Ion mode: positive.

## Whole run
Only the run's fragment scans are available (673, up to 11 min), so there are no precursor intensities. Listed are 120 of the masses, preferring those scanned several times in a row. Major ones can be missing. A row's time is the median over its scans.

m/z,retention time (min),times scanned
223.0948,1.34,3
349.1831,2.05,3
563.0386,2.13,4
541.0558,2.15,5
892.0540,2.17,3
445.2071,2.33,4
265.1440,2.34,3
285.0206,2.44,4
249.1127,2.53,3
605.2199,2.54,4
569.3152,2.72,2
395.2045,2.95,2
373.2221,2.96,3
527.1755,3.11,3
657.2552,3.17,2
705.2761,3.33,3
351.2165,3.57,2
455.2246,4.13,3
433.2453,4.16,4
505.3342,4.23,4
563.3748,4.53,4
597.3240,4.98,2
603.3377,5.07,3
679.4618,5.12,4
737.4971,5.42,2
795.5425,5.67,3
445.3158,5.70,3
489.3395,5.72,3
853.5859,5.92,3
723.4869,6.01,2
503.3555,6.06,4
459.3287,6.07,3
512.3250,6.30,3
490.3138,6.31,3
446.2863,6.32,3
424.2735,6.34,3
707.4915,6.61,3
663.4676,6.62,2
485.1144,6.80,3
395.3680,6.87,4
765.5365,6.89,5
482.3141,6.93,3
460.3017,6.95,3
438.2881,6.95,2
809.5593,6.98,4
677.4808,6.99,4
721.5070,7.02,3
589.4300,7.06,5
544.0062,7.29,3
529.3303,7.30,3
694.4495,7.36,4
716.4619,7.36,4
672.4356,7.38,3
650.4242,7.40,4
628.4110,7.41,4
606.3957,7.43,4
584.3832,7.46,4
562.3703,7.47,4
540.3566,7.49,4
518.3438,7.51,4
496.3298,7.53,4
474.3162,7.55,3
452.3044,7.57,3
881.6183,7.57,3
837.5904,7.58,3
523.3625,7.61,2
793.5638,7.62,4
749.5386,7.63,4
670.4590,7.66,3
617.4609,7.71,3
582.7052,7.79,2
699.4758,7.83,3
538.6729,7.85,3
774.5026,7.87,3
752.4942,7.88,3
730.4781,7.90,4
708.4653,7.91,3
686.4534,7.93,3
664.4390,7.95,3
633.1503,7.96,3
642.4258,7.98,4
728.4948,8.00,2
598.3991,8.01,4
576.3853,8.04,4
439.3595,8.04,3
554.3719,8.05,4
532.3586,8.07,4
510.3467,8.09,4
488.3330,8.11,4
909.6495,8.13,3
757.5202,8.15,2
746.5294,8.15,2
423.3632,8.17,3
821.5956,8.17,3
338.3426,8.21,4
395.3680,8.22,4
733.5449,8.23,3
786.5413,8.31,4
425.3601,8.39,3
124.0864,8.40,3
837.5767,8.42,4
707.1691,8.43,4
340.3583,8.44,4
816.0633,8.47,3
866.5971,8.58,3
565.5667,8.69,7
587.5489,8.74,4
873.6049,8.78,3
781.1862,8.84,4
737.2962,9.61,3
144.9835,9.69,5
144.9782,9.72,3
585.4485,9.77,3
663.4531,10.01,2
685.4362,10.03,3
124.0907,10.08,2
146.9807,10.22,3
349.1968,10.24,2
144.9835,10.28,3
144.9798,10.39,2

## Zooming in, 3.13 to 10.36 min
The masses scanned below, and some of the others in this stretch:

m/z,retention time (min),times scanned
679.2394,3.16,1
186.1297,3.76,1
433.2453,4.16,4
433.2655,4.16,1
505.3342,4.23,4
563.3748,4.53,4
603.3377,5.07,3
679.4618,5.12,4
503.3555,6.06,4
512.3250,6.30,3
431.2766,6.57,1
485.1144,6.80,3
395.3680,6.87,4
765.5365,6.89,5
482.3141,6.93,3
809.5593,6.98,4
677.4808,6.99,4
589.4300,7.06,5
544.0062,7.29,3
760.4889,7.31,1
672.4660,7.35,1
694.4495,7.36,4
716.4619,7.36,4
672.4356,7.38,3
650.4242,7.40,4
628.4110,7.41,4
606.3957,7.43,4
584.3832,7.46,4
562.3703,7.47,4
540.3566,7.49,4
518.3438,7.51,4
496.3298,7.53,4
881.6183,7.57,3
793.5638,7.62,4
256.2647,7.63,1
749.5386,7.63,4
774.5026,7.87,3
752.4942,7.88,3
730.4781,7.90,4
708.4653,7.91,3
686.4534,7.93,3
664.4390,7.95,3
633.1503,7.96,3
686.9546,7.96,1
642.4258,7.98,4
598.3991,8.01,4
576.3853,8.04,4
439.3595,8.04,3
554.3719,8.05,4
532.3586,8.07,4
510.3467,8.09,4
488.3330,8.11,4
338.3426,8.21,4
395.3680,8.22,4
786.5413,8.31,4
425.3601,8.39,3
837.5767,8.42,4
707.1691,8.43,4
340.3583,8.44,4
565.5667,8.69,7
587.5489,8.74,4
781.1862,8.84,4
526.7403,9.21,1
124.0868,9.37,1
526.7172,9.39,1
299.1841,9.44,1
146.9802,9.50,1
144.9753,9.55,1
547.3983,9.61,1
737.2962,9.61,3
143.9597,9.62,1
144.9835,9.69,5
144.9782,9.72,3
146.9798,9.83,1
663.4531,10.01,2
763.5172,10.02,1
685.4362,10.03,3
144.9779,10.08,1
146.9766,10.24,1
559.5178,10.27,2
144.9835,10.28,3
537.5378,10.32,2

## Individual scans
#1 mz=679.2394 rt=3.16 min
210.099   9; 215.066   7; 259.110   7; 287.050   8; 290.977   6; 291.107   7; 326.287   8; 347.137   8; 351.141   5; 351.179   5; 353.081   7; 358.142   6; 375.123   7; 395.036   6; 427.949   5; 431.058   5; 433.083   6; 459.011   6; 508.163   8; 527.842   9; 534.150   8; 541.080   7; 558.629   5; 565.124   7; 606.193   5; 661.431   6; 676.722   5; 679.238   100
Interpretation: Tentative composition C34H40NaO13+. This ion alone may not settle the call.

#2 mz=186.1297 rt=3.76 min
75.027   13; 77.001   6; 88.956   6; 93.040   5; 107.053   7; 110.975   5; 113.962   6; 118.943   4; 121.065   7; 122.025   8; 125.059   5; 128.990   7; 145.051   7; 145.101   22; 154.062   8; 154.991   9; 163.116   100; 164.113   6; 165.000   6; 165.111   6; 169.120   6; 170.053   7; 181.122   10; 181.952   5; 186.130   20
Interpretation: By mass alone: 145.101 C11H13+.

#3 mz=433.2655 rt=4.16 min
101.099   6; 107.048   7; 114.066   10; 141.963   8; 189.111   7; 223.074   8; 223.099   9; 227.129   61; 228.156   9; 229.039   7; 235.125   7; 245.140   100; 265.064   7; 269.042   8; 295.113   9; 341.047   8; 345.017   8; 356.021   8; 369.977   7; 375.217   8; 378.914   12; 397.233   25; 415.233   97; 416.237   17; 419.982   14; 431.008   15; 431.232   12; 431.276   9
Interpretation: Ranked ion formulas (unconfirmed): C20H41N4O2S2+, score 0.12.

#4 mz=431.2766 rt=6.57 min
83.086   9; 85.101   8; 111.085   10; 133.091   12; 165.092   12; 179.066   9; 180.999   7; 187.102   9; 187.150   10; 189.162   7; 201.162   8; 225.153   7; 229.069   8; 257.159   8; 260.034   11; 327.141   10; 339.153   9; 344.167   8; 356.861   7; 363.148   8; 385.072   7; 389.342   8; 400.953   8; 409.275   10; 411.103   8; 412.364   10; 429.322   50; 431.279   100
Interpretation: By mass alone: 85.101 C6H13+.

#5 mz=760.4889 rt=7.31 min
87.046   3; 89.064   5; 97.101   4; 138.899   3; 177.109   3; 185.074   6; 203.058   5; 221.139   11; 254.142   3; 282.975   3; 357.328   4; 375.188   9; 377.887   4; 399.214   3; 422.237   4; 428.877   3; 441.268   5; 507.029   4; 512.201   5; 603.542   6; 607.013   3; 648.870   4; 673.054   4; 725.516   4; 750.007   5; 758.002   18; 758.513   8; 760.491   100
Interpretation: Tentative composition C41H72NNaO8P+.

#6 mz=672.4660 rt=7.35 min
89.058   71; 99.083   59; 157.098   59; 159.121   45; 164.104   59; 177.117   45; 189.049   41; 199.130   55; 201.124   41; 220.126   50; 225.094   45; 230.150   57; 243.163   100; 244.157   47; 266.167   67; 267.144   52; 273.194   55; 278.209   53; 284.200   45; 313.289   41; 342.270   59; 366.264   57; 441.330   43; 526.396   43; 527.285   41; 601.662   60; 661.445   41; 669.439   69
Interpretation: Tentative composition C34H67NNaO10+. This ion alone may not settle the call.

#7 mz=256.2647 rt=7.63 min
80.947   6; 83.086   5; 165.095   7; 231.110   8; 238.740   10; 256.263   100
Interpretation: Tentative composition C16H34NO+. This scan alone may not settle the call.

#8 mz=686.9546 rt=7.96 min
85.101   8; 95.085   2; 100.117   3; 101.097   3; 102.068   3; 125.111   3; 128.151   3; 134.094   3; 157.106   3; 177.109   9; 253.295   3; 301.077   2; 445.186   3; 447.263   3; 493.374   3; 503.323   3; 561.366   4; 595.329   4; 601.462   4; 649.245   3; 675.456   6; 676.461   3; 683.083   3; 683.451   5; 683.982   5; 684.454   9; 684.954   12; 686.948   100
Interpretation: By mass alone: 95.085 C7H11+, 85.101 C6H13+.

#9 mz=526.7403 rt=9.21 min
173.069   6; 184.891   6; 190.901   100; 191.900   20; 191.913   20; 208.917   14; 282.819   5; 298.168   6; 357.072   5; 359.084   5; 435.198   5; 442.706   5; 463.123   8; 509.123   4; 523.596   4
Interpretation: Reads as inorganic or metal-containing ion.

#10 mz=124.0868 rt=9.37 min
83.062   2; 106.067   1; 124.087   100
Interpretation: Ion formula C6H10N3+; adduct and structure open. This scan alone may not settle the call.

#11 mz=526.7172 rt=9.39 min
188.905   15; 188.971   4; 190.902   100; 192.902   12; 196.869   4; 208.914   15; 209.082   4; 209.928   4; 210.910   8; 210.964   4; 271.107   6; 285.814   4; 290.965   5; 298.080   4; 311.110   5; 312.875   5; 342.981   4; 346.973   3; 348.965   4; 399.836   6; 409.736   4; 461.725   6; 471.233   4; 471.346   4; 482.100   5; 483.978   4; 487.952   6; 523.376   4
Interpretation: Reads as inorganic or metal-containing ion.

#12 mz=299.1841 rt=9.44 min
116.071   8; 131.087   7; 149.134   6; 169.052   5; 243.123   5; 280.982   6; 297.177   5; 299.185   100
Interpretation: Tentative composition C16H27O5+. This scan alone may not settle the call.

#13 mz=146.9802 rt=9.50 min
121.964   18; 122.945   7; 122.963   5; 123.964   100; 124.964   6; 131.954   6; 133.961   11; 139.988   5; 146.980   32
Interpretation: Reads as inorganic or metal-containing ion.

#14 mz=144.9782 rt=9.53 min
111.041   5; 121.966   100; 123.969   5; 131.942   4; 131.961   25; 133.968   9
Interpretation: Reads as inorganic or metal-containing ion. This scan alone may not settle the call.

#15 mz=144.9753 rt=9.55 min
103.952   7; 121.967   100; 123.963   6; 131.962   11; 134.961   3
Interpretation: Reads as inorganic or metal-containing ion. This scan alone may not settle the call.

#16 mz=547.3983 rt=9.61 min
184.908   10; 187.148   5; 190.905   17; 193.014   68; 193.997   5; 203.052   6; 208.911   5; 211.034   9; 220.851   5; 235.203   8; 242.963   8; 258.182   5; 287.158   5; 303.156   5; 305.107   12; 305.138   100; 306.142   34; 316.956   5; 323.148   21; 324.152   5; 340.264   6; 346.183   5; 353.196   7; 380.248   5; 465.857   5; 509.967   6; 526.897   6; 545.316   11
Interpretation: Likely formula C33H54O6 ([M+H]+, ion C33H55O6+).

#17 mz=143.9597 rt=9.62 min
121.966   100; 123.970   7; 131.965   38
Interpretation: Reads as inorganic or metal-containing ion. This scan alone may not settle the call.

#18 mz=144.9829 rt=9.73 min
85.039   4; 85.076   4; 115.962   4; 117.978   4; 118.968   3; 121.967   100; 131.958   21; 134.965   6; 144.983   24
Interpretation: Reads as inorganic or metal-containing ion.

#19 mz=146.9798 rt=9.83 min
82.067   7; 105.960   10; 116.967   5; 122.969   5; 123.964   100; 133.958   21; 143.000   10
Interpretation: Reads as inorganic or metal-containing ion.

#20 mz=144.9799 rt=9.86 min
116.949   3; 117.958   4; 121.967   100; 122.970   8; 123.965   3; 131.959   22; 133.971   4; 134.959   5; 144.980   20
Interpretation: Reads as inorganic or metal-containing ion.

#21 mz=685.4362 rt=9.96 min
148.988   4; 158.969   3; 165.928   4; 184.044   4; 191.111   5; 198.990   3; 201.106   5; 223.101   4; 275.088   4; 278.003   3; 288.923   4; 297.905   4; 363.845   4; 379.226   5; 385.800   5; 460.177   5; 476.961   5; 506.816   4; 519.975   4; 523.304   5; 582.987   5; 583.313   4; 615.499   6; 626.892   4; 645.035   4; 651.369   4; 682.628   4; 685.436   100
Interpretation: Ion formula C42H63NaO4P+; adduct and structure open. This ion alone may not settle the call.

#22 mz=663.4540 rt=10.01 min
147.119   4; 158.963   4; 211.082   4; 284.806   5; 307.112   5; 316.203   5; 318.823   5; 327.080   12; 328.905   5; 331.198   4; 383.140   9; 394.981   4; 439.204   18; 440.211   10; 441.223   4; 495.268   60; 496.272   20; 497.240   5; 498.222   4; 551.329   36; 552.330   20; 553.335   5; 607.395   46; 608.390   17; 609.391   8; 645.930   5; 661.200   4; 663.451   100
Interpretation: Likely Tris(2,4-di-tert-butylphenyl)phosphate, CC(C)(C)c1ccc(OP(=O)(Oc2ccc(C(C)(C)C)cc2C(C)(C)C)Oc2ccc(C(C)(C)C)cc2C(C)(C)C)c(C(C)(C)C)c1 (C42H63O4P, [M+H]+).

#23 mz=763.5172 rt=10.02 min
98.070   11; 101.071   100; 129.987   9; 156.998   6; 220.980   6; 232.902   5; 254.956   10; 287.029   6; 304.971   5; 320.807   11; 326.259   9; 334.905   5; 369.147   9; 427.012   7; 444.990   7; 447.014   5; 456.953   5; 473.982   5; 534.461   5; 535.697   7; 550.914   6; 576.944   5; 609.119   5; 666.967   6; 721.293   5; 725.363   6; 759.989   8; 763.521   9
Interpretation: By mass alone: 101.071 C4H9N2O+, 98.070 C4H8N3+.

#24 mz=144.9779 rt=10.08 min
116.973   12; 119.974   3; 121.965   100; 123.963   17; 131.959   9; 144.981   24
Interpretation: Reads as inorganic or metal-containing ion. This scan alone may not settle the call.

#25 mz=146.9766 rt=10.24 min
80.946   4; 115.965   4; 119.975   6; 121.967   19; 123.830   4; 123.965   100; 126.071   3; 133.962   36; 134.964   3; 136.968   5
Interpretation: Reads as inorganic or metal-containing ion.

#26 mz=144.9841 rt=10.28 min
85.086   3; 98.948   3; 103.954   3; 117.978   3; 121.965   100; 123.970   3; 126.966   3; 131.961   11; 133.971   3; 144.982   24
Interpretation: Reads as inorganic or metal-containing ion. This scan alone may not settle the call.

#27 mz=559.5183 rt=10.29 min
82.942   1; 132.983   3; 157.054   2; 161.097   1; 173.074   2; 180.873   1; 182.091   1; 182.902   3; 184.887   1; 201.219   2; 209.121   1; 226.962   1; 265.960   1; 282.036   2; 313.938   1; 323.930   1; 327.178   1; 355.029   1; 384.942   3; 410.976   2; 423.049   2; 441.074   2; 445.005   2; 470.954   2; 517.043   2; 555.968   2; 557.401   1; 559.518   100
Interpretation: Tentative composition C34H68N2NaO2+. This ion alone may not settle the call.

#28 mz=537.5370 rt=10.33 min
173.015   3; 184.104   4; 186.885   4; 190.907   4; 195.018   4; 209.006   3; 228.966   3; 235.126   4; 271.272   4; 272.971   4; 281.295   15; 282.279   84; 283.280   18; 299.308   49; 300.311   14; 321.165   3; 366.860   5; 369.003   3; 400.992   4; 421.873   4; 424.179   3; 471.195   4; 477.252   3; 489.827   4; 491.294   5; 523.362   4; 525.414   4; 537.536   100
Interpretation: [M+H]+ of C34H68N2O2; a weak lead is N-[2-(hexadecanoylamino)ethyl]hexadecanamide, CCCCCCCCCCCCCCCC(=O)NCCNC(=O)CCCCCCCCCCCCCCC or something close to it. Likely class: Fatty Acyls. This scan alone may not settle the call.
Peaks:
- 281.295 = C18H37N2+
- 282.279 = C18H36NO+
- 537.536 = precursor

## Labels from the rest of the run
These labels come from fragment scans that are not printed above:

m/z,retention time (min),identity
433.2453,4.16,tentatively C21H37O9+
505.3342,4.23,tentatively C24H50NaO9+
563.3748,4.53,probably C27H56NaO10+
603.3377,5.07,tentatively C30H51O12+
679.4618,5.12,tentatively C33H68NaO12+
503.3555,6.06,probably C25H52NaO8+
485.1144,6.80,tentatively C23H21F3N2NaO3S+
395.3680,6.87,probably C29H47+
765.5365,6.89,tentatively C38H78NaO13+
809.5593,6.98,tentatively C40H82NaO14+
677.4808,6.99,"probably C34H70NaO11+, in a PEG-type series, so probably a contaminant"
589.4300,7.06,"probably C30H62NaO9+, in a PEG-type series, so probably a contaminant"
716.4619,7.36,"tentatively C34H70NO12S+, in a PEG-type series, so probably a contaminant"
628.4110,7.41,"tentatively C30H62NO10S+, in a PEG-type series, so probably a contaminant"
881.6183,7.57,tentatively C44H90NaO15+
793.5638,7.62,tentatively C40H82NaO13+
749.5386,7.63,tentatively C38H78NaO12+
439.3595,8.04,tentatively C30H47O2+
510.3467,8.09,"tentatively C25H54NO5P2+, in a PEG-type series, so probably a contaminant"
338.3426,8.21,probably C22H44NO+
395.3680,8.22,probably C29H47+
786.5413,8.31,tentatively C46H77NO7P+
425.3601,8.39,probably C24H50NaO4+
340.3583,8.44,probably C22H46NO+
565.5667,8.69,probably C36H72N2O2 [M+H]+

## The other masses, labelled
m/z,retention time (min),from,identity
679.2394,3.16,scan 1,tentatively C34H40NaO13+
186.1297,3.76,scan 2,no label
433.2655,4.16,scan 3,no label
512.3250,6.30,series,"likely a PEG-type polymer or detergent, one of a series with steps of C2H4O"
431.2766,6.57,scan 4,no label
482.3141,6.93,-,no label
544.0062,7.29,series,"likely a PEG-type polymer or detergent, one of a series with steps of C2H4O"
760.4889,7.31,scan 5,"tentatively C41H72NNaO8P+, in a PEG-type series, so probably a contaminant"
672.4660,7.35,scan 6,tentatively C34H67NNaO10+
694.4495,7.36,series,"likely a PEG-type polymer or detergent, one of a series with steps of C2H4O"
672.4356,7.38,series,"likely a PEG-type polymer or detergent, one of a series with steps of C2H4O"
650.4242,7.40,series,"likely a PEG-type polymer or detergent, one of a series with steps of C2H4O"
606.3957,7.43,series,"likely a PEG-type polymer or detergent, one of a series with steps of C2H4O"
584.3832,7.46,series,"likely a PEG-type polymer or detergent, one of a series with steps of C2H4O"
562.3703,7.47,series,"likely a PEG-type polymer or detergent, one of a series with steps of C2H4O"
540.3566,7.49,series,"likely a PEG-type polymer or detergent, one of a series with steps of C2H4O"
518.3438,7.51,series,"likely a PEG-type polymer or detergent, one of a series with steps of C2H4O"
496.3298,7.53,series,"likely a PEG-type polymer or detergent, one of a series with steps of C2H4O"
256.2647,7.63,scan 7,tentatively C16H34NO+
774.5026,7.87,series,"likely a PEG-type polymer or detergent, one of a series with steps of C2H4O"
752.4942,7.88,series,"likely a PEG-type polymer or detergent, one of a series with steps of C2H4O"
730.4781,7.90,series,"likely a PEG-type polymer or detergent, one of a series with steps of C2H4O"
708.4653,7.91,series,"likely a PEG-type polymer or detergent, one of a series with steps of C2H4O"
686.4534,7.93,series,"likely a PEG-type polymer or detergent, one of a series with steps of C2H4O"
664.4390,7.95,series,"likely a PEG-type polymer or detergent, one of a series with steps of C2H4O"
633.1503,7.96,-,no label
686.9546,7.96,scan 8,no label
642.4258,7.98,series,"likely a PEG-type polymer or detergent, one of a series with steps of C2H4O"
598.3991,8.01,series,"likely a PEG-type polymer or detergent, one of a series with steps of C2H4O"
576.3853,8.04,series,"likely a PEG-type polymer or detergent, one of a series with steps of C2H4O"
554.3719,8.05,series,"likely a PEG-type polymer or detergent, one of a series with steps of C2H4O"
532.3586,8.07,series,"likely a PEG-type polymer or detergent, one of a series with steps of C2H4O"
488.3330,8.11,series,"likely a PEG-type polymer or detergent, one of a series with steps of C2H4O"
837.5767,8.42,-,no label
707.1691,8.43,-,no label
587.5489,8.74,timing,probably [M+Na]+ of the molecule that gives 565.5667 (C36H72N2O2)
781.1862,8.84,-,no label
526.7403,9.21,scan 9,probably an inorganic or metal-containing ion
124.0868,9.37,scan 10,probably C6H10N3+
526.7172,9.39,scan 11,probably an inorganic or metal-containing ion
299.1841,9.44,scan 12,tentatively C16H27O5+
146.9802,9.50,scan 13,probably an inorganic or metal-containing ion
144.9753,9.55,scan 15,probably an inorganic or metal-containing ion
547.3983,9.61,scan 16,probably C33H54O6 [M+H]+
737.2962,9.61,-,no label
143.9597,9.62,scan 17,probably an inorganic or metal-containing ion
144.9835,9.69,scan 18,probably an inorganic or metal-containing ion
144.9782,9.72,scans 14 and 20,probably an inorganic or metal-containing ion
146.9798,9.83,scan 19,probably an inorganic or metal-containing ion
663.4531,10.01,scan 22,"likely Tris(2,4-di-tert-butylphenyl)phosphate, C42H63O4P [M+H]+, usually a lab contaminant"
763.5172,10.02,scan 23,no label
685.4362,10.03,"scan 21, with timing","probably [M+Na]+ of the molecule that gives 663.4531 (likely Tris(2,4-di-tert-butylphenyl)phosphate), usually a lab contaminant"
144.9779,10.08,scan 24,probably an inorganic or metal-containing ion
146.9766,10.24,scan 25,probably an inorganic or metal-containing ion
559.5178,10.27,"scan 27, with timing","probably [M+Na]+ of the molecule that gives 537.5378 (tentatively N-[2-(hexadecanoylamino)ethyl]hexadecanamide or an isomer), usually a lab contaminant"
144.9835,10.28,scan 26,probably an inorganic or metal-containing ion
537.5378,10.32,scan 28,"tentatively N-[2-(hexadecanoylamino)ethyl]hexadecanamide or an isomer, C34H68N2O2 [M+H]+, usually a lab contaminant"

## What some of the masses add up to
- At 8.69 min, 2 masses probably come from one molecule, C36H72N2O2: 565.5667 [M+H]+ and 587.5489 [M+Na]+.
- At 10.01 min, 2 masses probably come from one molecule, likely Tris(2,4-di-tert-butylphenyl)phosphate (C42H63O4P), usually a lab contaminant: 663.4531 [M+H]+ and 685.4362 [M+Na]+.
- At 10.32 min, 2 masses probably come from one molecule, tentatively N-[2-(hexadecanoylamino)ethyl]hexadecanamide or an isomer (C34H68N2O2), usually a lab contaminant: 537.5378 [M+H]+ and 559.5178 [M+Na]+.